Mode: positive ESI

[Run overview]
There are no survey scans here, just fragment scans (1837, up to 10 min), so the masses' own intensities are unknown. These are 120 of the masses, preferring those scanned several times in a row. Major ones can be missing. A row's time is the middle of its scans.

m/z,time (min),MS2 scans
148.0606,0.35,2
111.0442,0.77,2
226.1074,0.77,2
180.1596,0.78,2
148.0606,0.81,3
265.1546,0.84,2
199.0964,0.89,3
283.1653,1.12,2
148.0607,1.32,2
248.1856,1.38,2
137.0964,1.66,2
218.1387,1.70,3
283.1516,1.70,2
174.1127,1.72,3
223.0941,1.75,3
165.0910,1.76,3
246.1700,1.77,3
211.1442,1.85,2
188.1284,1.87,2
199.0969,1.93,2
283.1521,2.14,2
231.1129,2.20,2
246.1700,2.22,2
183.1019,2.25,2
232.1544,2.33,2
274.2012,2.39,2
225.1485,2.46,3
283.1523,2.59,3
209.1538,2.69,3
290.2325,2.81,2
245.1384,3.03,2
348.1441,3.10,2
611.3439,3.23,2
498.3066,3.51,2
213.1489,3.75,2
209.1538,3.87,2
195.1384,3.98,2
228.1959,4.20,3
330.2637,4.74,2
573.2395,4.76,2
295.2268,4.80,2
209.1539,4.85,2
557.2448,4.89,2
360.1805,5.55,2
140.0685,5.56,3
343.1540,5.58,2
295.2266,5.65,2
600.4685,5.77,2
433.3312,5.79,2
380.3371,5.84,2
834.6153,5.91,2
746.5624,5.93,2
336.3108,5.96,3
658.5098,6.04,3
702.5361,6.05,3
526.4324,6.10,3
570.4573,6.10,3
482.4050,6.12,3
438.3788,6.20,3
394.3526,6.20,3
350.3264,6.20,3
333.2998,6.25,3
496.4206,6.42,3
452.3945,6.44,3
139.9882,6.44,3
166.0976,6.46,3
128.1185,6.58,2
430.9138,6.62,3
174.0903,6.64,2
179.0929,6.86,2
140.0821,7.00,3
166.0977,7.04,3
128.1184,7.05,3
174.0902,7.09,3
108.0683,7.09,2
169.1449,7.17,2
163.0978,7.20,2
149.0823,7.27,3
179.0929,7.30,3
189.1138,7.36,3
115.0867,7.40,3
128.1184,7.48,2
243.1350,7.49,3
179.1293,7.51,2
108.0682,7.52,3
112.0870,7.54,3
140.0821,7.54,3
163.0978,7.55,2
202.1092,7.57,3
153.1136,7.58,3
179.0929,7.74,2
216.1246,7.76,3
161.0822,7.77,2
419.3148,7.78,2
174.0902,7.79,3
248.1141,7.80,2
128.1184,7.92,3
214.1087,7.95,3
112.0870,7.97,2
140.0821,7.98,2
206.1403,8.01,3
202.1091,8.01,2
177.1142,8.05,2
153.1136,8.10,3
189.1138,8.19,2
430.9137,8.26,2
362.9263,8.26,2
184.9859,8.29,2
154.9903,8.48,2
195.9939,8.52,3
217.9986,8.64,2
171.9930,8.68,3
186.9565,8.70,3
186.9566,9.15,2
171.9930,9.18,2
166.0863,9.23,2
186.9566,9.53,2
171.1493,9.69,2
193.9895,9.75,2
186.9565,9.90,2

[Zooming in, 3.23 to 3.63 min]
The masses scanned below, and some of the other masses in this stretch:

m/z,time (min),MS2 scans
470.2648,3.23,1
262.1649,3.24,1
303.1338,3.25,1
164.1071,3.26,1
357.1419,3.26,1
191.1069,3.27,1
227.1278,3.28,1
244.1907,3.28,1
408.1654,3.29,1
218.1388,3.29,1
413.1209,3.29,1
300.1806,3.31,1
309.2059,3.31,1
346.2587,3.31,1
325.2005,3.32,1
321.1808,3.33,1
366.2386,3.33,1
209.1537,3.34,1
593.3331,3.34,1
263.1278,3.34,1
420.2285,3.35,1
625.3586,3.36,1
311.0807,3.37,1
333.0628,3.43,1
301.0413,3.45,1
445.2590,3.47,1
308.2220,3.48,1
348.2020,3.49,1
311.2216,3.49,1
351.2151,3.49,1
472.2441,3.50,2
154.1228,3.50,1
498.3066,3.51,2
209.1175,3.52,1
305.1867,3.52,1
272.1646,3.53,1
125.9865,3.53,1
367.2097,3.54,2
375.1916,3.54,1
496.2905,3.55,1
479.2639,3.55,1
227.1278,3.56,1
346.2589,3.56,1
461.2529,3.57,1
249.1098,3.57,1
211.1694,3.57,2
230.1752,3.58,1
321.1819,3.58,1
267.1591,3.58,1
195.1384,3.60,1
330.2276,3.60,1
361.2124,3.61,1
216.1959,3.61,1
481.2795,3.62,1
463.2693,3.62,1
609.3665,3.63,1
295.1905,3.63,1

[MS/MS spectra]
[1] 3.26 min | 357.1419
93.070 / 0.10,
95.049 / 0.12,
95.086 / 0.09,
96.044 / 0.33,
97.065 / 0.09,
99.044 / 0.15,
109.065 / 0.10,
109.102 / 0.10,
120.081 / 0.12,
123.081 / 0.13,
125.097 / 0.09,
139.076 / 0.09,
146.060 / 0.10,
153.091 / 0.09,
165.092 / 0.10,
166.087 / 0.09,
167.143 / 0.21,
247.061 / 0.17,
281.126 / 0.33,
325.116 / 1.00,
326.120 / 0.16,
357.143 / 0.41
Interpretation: Ion C17H22N2NaO5+, likely [M+Na]+ of C17H22N2O5; structure open. This ion alone may not settle the call. Estimated probability 0.75.
Annotated peaks:
93.070: C7H9+
95.049: C6H7O+
95.086: C7H11+
96.044: C5H6NO+
97.065: C6H9O+
99.044: C5H7O2+
109.065: C7H9O+
109.102: C8H13+
120.081: C8H10N+
123.081: C8H11O+
125.097: C8H13O+
139.076: C8H11O2+
146.060: C9H8NO+
153.091: C9H13O2+
165.092: C10H13O2+
166.087: C9H12NO2+
167.143: C11H19O+
247.061: C13H11O5+
281.126: C15H18N2NaO2+
325.116: C16H18N2NaO4+
357.143: C17H22N2NaO5+ (precursor)

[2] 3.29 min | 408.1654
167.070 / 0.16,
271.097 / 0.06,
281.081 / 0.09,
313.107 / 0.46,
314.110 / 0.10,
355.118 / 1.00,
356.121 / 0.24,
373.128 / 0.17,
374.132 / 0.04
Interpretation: [M+NH4]+ of C20H22O8; best candidate, uncertain: COc1cc(CCC(=O)O)cc(-c2cc(CCC(=O)O)cc(OC)c2O)c1O. Estimated probability 0.64. Class: Phenylpropanoic acids.
Possible structures for C20H22O8 [M+NH4]+ (probability):
64% COc1cc(CCC(=O)O)cc(-c2cc(CCC(=O)O)cc(OC)c2O)c1O
36% none of these
Annotated peaks:
167.070: C9H11O3+
271.097: C16H15O4+
281.081: C17H13O4+
313.107: C18H17O5+
355.118: C20H19O6+
373.128: C20H21O7+

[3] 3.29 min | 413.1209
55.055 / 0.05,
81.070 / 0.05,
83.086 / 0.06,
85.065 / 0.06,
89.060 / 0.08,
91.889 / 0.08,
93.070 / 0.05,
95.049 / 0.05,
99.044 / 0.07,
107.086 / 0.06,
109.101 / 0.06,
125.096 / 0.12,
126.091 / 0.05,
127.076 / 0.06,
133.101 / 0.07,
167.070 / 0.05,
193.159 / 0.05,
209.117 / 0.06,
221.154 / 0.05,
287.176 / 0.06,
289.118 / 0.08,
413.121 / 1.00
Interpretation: Appears at about the same time as scan 2, and together they fit one molecule, C20H22O8, as [M+NH4]+ there and [M+Na]+ here. Without that clue: Small ions: 133.101 C10H13+, 127.076 C7H11O2+, 126.091 C7H12NO+, 125.096 C8H13O+, 109.101 C8H13+, 107.086 C8H11+, 99.044 C5H7O2+, 95.049 C6H7O+, 93.070 C7H9+, 89.060 C4H9O2+, 85.065 C5H9O+, 83.086 C6H11+, 81.070 C6H9+, 55.055 C4H7+. No formula scored well. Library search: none.

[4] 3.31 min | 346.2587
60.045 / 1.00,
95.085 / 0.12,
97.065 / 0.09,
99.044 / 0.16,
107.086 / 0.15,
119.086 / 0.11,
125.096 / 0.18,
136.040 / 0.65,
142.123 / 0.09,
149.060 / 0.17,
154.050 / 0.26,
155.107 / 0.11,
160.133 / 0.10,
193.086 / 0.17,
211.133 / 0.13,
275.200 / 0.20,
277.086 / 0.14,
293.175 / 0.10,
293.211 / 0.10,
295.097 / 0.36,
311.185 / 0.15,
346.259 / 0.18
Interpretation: Best ion formula, uncertain: C18H36NO5+. This scan alone may not settle the call. Estimated probability 0.80.
Annotated peaks:
95.085: C7H11+
97.065: C6H9O+
99.044: C5H7O2+
107.086: C8H11+
119.086: C9H11+
125.096: C8H13O+
149.060: C9H9O2+
154.050: C7H8NO3+
155.107: C9H15O2+
160.133: C8H18NO2+
275.200: C18H27O2+
293.211: C18H29O3+
346.259: C18H36NO5+ (precursor)

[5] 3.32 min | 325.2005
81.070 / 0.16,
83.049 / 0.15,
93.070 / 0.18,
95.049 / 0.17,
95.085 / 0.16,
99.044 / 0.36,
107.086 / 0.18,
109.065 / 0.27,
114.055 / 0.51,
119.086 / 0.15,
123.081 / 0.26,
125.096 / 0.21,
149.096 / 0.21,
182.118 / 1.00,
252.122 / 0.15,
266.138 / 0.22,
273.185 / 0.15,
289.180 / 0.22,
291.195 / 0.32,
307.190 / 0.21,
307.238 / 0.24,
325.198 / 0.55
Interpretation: Neutral losses: H2O to 307.190, 2 H2O to 289.180. Small ions: 149.096 C10H13O+, 125.096 C8H13O+, 123.081 C8H11O+, 119.086 C9H11+, 114.055 C5H8NO2+, 109.065 C7H9O+, 107.086 C8H11+, 99.044 C5H7O2+, 95.085 C7H11+, 95.049 C6H7O+, 93.070 C7H9+, 83.049 C5H7O+, 81.070 C6H9+. No formula scored well. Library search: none.

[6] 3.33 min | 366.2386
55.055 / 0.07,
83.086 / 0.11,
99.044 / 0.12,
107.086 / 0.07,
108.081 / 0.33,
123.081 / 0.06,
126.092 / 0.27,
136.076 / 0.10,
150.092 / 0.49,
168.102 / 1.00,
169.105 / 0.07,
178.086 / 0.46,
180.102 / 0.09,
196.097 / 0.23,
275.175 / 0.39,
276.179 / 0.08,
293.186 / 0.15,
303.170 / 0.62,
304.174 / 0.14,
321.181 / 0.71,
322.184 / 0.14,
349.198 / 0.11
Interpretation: Neutral losses: C2H7N to 321.181, C3H9NO2 to 275.175. Formula candidates: C19H32N3O4+ 0.67. If right, neutral C19H31N3O4, [M+H]+. If C19H32N3O4+: fragments: 321.181 C17H25N2O4+, 303.170 C17H23N2O3+, 293.186 C16H25N2O3+, 275.175 C16H23N2O2+, 196.097 C10H14NO3+, 180.102 C10H14NO2+, 178.086 C10H12NO2+, 168.102 C9H14NO2+, 150.092 C9H12NO+, 136.076 C8H10NO+, 126.092 C7H12NO+, 123.081 C8H11O+, 108.081 C7H10N+, 107.086 C8H11+, 99.044 C5H7O2+, 83.086 C6H11+, 55.055 C4H7+. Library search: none.

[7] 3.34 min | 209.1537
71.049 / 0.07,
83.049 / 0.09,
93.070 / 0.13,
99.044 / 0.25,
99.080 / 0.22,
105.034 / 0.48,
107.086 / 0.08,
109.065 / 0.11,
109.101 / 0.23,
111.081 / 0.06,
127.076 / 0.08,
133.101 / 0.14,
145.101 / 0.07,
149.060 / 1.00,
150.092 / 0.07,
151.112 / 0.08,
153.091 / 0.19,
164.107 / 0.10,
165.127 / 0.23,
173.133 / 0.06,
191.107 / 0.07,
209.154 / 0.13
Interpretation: Ion C13H21O2+, likely [M+H]+ of C13H20O2; structure open. Estimated probability 0.89.
Annotated peaks:
71.049: C4H7O+
83.049: C5H7O+
93.070: C7H9+
99.044: C5H7O2+
99.080: C6H11O+
105.034: C7H5O+
107.086: C8H11+
109.065: C7H9O+
109.101: C8H13+
111.081: C7H11O+
127.076: C7H11O2+
133.101: C10H13+
145.101: C11H13+
151.112: C10H15O+
153.091: C9H13O2+
165.127: C11H17O+
173.133: C13H17+
209.154: C13H21O2+ (precursor)

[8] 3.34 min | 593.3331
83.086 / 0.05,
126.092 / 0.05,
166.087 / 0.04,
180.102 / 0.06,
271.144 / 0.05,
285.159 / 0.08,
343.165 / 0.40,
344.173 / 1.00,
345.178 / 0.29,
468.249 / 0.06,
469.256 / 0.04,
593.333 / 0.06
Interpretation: Ion C33H45N4O6+, likely [M+H]+ of C33H44N4O6; structure open. Estimated probability 0.72. Class: Tetrapyrroles and derivatives.
Possible structures for C33H44N4O6 [M+H]+ (probability):
16% CCC1=C(C)C(Cc2[nH]c(C=C3N=C(CC4NC(=O)C(C)C4CC)C(C)=C3CCC(=O)O)c(CCC(=O)O)c2C)NC1=O (in silico)
84% none of these
Annotated peaks:
83.086: C6H11+
126.092: C7H12NO+
166.087: C9H12NO2+
180.102: C10H14NO2+
271.144: C16H19N2O2+
285.159: C17H21N2O2+
343.165: C19H23N2O4+
344.173: C19H24N2O4+•
468.249: C26H34N3O5+
593.333: C33H45N4O6+ (precursor)

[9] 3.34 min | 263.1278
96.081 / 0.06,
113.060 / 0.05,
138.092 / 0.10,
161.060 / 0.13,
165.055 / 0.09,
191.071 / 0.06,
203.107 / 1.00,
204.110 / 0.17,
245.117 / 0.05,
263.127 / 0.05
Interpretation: Ion C15H19O4+, likely [M+H]+ of C15H18O4; structure open. Estimated probability 0.76.
Annotated peaks:
113.060: C6H9O2+
161.060: C10H9O2+
165.055: C9H9O3+
191.071: C11H11O3+
203.107: C13H15O2+
245.117: C15H17O3+
263.127: C15H19O4+ (precursor)

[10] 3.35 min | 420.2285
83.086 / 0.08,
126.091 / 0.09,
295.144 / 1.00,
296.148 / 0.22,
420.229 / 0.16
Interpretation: Best ion formula, uncertain: C25H30N3O3+. Estimated probability 0.71.
Annotated peaks:
83.086: C6H11+
126.091: C7H12NO+
295.144: C18H19N2O2+
420.229: C25H30N3O3+ (precursor)

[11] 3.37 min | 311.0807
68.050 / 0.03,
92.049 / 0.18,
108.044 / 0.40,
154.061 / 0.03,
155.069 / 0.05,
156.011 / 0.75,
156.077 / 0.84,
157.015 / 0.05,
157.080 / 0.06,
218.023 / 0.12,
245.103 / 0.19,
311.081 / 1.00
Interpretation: Level 2: Sulfadimethoxine | C12H14N4O4S | [M+H]+ | COc1cc(NS(=O)(=O)c2ccc(N)cc2)nc(OC)n1 The spectrum does not separate it from Sulfadoxine (COc1ncnc(NS(=O)(=O)c2ccc(N)cc2)c1OC). Compound class: Benzenoids > Benzene and substituted derivatives.
Annotated peaks:
92.049: C6H6N+
108.044: C6H6NO+
154.061: C6H8N3O2+
156.011: C6H6NO2S+
156.077: C6H10N3O2+
218.023: C6H8N3O4S+
245.103: C12H13N4O2+
311.081: C12H15N4O4S+ (precursor)

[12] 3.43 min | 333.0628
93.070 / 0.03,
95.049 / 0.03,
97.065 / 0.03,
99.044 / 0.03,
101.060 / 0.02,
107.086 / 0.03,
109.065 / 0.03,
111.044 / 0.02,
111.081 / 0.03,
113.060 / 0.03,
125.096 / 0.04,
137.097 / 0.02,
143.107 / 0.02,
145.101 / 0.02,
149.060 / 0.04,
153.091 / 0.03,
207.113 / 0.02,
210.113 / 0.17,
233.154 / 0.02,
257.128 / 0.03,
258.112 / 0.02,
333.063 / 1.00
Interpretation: Elutes with scan 11, and the two masses fit one molecule, C12H14N4O4S, as [M+H]+ there and [M+Na]+ here. So this ion is probably C12H14N4NaO4S+.
Annotated peaks:
93.070: C7H9+
95.049: C6H7O+
97.065: C6H9O+
99.044: C5H7O2+
101.060: C5H9O2+
107.086: C8H11+
109.065: C7H9O+
111.044: C6H7O2+
111.081: C7H11O+
113.060: C6H9O2+
125.096: C8H13O+
137.097: C9H13O+
149.060: C9H9O2+
153.091: C9H13O2+
333.063: C12H14N4NaO4S+ (precursor)

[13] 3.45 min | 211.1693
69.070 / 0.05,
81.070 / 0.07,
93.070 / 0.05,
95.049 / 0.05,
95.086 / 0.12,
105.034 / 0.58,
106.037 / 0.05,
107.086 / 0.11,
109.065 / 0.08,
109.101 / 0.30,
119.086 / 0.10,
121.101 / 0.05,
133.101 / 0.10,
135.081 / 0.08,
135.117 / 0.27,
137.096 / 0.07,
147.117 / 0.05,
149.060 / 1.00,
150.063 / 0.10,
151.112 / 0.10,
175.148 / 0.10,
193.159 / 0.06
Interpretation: Ion C13H23O2+, likely [M+H]+ of C13H22O2; structure open.

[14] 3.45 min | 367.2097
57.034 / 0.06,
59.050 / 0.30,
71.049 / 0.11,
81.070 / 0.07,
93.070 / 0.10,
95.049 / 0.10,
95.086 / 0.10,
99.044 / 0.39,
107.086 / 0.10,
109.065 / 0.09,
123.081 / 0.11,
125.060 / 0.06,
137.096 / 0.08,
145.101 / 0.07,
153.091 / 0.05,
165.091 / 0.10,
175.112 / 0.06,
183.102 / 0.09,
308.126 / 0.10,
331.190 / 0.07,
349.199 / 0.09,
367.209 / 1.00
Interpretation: Best ion formula, uncertain: C18H32NaO6+. Estimated probability 0.56.
Annotated peaks:
57.034: C3H5O+
59.050: C3H7O+
71.049: C4H7O+
81.070: C6H9+
93.070: C7H9+
95.049: C6H7O+
95.086: C7H11+
99.044: C5H7O2+
107.086: C8H11+
109.065: C7H9O+
123.081: C8H11O+
125.060: C7H9O2+
137.096: C9H13O+
145.101: C11H13+
153.091: C9H13O2+
165.091: C10H13O2+
175.112: C12H15O+
183.102: C10H15O3+
349.199: C18H30NaO5+
367.209: C18H32NaO6+ (precursor)

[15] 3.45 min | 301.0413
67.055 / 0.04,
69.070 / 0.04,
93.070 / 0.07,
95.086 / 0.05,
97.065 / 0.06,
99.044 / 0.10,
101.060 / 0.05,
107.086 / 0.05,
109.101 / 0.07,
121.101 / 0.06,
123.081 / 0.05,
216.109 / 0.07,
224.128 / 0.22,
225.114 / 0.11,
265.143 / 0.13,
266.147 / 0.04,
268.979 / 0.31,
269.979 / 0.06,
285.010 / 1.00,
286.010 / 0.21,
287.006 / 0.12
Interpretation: Likely siloxane background ion. Estimated probability 0.95.

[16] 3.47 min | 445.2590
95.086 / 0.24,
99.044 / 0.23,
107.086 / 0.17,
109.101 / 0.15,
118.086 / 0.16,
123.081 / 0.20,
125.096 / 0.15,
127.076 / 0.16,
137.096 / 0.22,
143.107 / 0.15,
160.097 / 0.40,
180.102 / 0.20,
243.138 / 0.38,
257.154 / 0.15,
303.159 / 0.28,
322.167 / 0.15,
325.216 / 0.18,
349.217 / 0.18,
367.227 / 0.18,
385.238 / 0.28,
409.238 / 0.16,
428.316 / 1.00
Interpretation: Best ion formula, uncertain: C26H37O6+. Estimated probability 0.87.
Possible structures for C26H36O6 [M+H]+ (probability):
18% Bufotalin, CC(=O)OC1CC2(O)C3CCC4CC(O)CCC4(C)C3CCC2(C)C1c1ccc(=O)oc1
7% Preaustinoid A, C=C1C2(C)CC3C4(C)CCC(=O)C(C)(C)C4CCC3(C)C1(C(=O)OC)C(=O)C(C)(O)C2=O
6% CC(=O)OC1CC(c2ccc(=O)oc2)C2(C)CCC3C(CCC4CC(O)CCC43C)C12O
4% C=C1CC2C3(C)CCC(=O)C(C)(C)C3CCC2(C)C2(C(=O)OC)C(=O)C(C)(O)C(=O)C12C
4% COC(=O)C1CC2(O)C3CCC4CC(O)CCC4(C)C3CCC2(C)C1c1ccc(=O)oc1
61% none of these
Annotated peaks:
95.086: C7H11+
99.044: C5H7O2+
107.086: C8H11+
109.101: C8H13+
123.081: C8H11O+
125.096: C8H13O+
127.076: C7H11O2+
137.096: C9H13O+
143.107: C8H15O2+
243.138: C16H19O2+
257.154: C17H21O2+
303.159: C18H23O4+
325.216: C22H29O2+
349.217: C24H29O2+
367.227: C24H31O3+
385.238: C24H33O4+
409.238: C26H33O4+

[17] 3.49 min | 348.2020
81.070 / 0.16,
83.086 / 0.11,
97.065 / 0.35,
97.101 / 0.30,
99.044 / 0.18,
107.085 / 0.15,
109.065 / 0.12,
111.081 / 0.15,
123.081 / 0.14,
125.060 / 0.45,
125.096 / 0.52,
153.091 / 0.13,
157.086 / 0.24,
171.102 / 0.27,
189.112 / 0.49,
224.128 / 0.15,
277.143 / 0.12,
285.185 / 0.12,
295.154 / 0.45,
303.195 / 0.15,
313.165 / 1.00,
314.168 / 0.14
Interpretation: Best ion formula, uncertain: C16H30NO7+.
Annotated peaks:
81.070: C6H9+
83.086: C6H11+
97.065: C6H9O+
97.101: C7H13+
99.044: C5H7O2+
107.085: C8H11+
109.065: C7H9O+
111.081: C7H11O+
123.081: C8H11O+
125.060: C7H9O2+
125.096: C8H13O+
153.091: C9H13O2+
157.086: C8H13O3+
171.102: C9H15O3+
189.112: C9H17O4+
277.143: C16H21O4+
295.154: C16H23O5+
313.165: C16H25O6+

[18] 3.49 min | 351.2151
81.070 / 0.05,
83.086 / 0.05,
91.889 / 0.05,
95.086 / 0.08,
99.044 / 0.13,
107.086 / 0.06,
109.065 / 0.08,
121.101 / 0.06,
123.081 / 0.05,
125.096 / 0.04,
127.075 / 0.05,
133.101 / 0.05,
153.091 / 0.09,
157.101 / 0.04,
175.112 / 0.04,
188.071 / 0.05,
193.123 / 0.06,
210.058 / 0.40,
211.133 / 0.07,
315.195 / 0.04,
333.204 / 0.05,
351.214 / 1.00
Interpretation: Neutral losses: H2O to 333.204, 2 H2O to 315.195. Small ions: 157.101 C12H13+, 133.101 C10H13+, 127.075 C7H11O2+, 125.096 C8H13O+, 123.081 C8H11O+, 121.101 C9H13+, 109.065 C7H9O+, 107.086 C8H11+, 99.044 C5H7O2+, 95.086 C7H11+, 83.086 C6H11+, 81.070 C6H9+. No formula scored well. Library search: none.

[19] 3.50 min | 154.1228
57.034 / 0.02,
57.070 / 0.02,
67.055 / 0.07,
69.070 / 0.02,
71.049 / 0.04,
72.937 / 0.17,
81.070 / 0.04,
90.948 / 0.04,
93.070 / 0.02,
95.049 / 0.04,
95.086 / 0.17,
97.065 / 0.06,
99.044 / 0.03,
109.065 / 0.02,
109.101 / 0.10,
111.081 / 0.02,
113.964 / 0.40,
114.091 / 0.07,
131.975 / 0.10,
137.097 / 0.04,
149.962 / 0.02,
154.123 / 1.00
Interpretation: Best ion formula, uncertain: C9H16NO+.

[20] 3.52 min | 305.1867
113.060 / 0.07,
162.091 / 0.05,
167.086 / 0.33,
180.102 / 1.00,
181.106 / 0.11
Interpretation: Formula candidates: C17H25N2O3+ 0.76. If right, neutral C17H24N2O3, [M+H]+. If C17H25N2O3+: assigned ions: 180.102 C10H14NO2+, 167.086 C13H11+, 162.091 C10H12NO+, 113.060 C6H9O2+. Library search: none.

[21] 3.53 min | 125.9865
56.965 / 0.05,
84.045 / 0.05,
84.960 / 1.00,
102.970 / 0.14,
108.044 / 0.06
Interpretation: Likely calcium adduct ion: CaC3H4NO2+. Estimated probability 0.65.

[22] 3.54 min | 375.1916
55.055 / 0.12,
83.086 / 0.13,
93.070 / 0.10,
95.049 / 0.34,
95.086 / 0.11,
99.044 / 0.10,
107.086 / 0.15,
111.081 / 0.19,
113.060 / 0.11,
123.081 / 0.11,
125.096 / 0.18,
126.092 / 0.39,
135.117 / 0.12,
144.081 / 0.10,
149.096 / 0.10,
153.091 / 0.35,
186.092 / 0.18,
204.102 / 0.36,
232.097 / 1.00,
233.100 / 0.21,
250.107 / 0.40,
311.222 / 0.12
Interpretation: Formula candidates: C20H27N2O5+ 0.70. If C20H27N2O5+: fragments: 250.107 C13H16NO4+, 232.097 C13H14NO3+, 204.102 C12H14NO2+, 186.092 C12H12NO+, 153.091 C9H13O2+, 149.096 C10H13O+, 144.081 C10H10N+, 135.117 C10H15+, 126.092 C7H12NO+, 125.096 C8H13O+, 123.081 C8H11O+, 113.060 C6H9O2+, 111.081 C7H11O+, 107.086 C8H11+, 99.044 C5H7O2+, 95.086 C7H11+, 95.049 C6H7O+, 93.070 C7H9+, 83.086 C6H11+, 55.055 C4H7+. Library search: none.

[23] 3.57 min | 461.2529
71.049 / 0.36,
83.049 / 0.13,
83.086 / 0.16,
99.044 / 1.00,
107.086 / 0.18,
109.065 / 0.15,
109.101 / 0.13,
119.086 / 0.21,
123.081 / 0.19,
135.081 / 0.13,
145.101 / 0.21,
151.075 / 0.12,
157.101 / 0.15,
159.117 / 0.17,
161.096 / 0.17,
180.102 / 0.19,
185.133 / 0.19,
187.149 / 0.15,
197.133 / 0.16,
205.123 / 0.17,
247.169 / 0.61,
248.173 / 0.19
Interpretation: Ion C26H37O7+, likely [M+H]+ of C26H36O7; structure open. Estimated probability 0.73.
Annotated peaks:
71.049: C4H7O+
83.049: C5H7O+
83.086: C6H11+
99.044: C5H7O2+
107.086: C8H11+
109.065: C7H9O+
109.101: C8H13+
119.086: C9H11+
123.081: C8H11O+
135.081: C9H11O+
145.101: C11H13+
151.075: C9H11O2+
157.101: C12H13+
159.117: C12H15+
161.096: C11H13O+
185.133: C14H17+
187.149: C14H19+
197.133: C15H17+
205.123: C13H17O2+
247.169: C16H23O2+

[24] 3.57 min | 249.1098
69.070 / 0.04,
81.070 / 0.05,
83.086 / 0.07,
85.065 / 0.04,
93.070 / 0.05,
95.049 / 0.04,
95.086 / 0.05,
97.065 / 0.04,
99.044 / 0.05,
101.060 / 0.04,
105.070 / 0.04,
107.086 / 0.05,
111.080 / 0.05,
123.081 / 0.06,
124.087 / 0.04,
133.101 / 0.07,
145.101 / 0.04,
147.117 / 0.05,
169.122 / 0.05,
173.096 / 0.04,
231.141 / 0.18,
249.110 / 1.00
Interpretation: Ion C12H18NaO4+, likely [M+Na]+ of C12H18O4; structure open. Estimated probability 0.92.
Annotated peaks:
69.070: C5H9+
81.070: C6H9+
83.086: C6H11+
85.065: C5H9O+
93.070: C7H9+
95.049: C6H7O+
95.086: C7H11+
97.065: C6H9O+
99.044: C5H7O2+
101.060: C5H9O2+
105.070: C8H9+
107.086: C8H11+
111.080: C7H11O+
123.081: C8H11O+
133.101: C10H13+
145.101: C11H13+
147.117: C11H15+
169.122: C10H17O2+
173.096: C12H13O+
249.110: C12H18NaO4+ (precursor)

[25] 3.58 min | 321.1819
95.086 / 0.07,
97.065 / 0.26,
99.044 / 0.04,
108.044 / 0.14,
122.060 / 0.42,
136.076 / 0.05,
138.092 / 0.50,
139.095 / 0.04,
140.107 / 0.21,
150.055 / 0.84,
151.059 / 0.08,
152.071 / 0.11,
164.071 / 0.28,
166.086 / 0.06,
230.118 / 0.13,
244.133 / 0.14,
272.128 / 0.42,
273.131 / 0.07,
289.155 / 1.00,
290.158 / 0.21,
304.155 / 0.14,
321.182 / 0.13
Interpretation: Ion C17H25N2O4+, likely [M+H]+ of C17H24N2O4; structure open. Estimated probability 0.84.
Annotated peaks:
95.086: C7H11+
97.065: C6H9O+
99.044: C5H7O2+
108.044: C6H6NO+
122.060: C7H8NO+
136.076: C8H10NO+
138.092: C8H12NO+
140.107: C8H14NO+
150.055: C8H8NO2+
152.071: C8H10NO2+
164.071: C9H10NO2+
166.086: C9H12NO2+
230.118: C14H16NO2+
244.133: C15H18NO2+
272.128: C16H18NO3+
289.155: C16H21N2O3+
304.155: C17H22NO4+
321.182: C17H25N2O4+ (precursor)

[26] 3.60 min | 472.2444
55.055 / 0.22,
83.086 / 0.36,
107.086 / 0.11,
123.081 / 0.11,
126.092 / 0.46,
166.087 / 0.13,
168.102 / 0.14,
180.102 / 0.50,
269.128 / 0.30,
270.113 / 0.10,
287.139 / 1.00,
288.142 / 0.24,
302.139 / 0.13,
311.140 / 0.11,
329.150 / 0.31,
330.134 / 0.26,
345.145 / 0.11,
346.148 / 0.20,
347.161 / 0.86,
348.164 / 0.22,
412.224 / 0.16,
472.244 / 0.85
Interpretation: Best ion formula, uncertain: C25H34N3O6+. Estimated probability 0.59.
Annotated peaks:
55.055: C4H7+
83.086: C6H11+
107.086: C8H11+
123.081: C8H11O+
126.092: C7H12NO+
166.087: C9H12NO2+
168.102: C9H14NO2+
180.102: C10H14NO2+
269.128: C16H17N2O2+
270.113: C16H16NO3+
287.139: C16H19N2O3+
302.139: C17H20NO4+
311.140: C18H19N2O3+
329.150: C18H21N2O4+
330.134: C18H20NO5+
345.145: C18H21N2O5+
347.161: C18H23N2O5+
412.224: C23H30N3O4+
472.244: C25H34N3O6+ (precursor)

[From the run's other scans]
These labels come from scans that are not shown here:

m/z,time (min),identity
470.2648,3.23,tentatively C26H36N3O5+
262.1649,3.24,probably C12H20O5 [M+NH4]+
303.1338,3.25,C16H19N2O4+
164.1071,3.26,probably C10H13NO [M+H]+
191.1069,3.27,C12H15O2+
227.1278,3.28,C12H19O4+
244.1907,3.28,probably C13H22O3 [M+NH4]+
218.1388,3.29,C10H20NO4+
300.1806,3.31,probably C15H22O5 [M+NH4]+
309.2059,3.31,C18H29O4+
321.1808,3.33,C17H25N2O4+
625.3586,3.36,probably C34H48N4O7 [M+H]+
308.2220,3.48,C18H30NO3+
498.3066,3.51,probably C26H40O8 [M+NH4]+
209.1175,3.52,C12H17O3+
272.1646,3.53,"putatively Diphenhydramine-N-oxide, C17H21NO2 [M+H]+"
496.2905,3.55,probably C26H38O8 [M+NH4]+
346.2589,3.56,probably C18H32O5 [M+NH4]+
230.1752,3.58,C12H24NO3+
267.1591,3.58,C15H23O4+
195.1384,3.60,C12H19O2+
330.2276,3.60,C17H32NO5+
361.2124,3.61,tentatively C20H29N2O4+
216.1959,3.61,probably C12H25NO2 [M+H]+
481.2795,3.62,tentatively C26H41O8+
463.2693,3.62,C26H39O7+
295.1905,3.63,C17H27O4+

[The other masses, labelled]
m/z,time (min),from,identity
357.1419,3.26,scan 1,probably C17H22N2O5 [M+Na]+
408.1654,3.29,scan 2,"tentatively COc1cc(CCC(=O)O)cc(-c2cc(CCC(=O)O)cc(OC)c2O)c1O, C20H22O8 [M+NH4]+"
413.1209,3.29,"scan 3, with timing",probably [M+Na]+ of the molecule that gives 408.1654 (C20H22O8)
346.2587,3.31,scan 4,tentatively C18H36NO5+
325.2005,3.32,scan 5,unassigned
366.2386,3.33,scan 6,unassigned
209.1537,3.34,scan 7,probably C13H20O2 [M+H]+
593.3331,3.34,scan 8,probably C33H44N4O6 [M+H]+
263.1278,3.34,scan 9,probably C15H18O4 [M+H]+
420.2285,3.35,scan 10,tentatively C25H30N3O3+
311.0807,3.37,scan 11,"putatively Sulfadimethoxine or an isomer, C12H14N4O4S [M+H]+, often an added standard"
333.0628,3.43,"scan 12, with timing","probably [M+Na]+ of the molecule that gives 311.0807 (putatively Sulfadimethoxine or an isomer), often an added standard"
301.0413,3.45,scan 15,probably a siloxane background ion
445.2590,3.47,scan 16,tentatively C26H37O6+
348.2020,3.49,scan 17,tentatively C16H30NO7+
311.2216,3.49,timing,probably [M+H-H2O]+ of the molecule that gives 346.2589 (C18H32O5)
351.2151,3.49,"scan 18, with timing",probably [M+Na]+ of the molecule that gives 346.2589 (C18H32O5)
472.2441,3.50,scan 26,tentatively C25H34N3O6+
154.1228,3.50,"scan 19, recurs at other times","tentatively C9H16NO+ (perhaps background, or a peak's tail)"
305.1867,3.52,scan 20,unassigned
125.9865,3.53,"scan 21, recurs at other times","probably a calcium adduct ion (perhaps background, or a peak's tail)"
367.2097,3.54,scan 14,tentatively C18H32NaO6+
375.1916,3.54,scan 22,unassigned
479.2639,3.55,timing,probably [M+H]+ of the molecule that gives 496.2905 (C26H38O8)
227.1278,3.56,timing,probably [M+H]+ of the molecule that gives 249.1098 (C12H18O4)
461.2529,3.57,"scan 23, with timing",probably [M+H-H2O]+ of the molecule that gives 496.2905 (C26H38O8)
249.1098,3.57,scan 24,probably C12H18O4 [M+Na]+
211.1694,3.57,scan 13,probably C13H22O2 [M+H]+
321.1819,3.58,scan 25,probably C17H24N2O4 [M+H]+
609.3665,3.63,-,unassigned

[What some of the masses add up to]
- At 3.29 min, 2 masses probably come from one molecule, tentatively COc1cc(CCC(=O)O)cc(-c2cc(CCC(=O)O)cc(OC)c2O)c1O (C20H22O8): 408.1654 [M+NH4]+ and 413.1209 [M+Na]+.
- At 3.37 min, 2 masses probably come from one molecule, putatively Sulfadimethoxine or an isomer (C12H14N4O4S), often an added standard: 311.0807 [M+H]+ and 333.0628 [M+Na]+.
- At 3.55 min, 3 masses probably come from one molecule, C26H38O8: 496.2905 [M+NH4]+, 479.2639 [M+H]+ and 461.2529 [M+H-H2O]+.
- At 3.56 min, 3 masses probably come from one molecule, C18H32O5: 346.2589 [M+NH4]+, 351.2151 [M+Na]+ and 311.2216 [M+H-H2O]+.
- At 3.57 min, 2 masses probably come from one molecule, C12H18O4: 249.1098 [M+Na]+ and 227.1278 [M+H]+.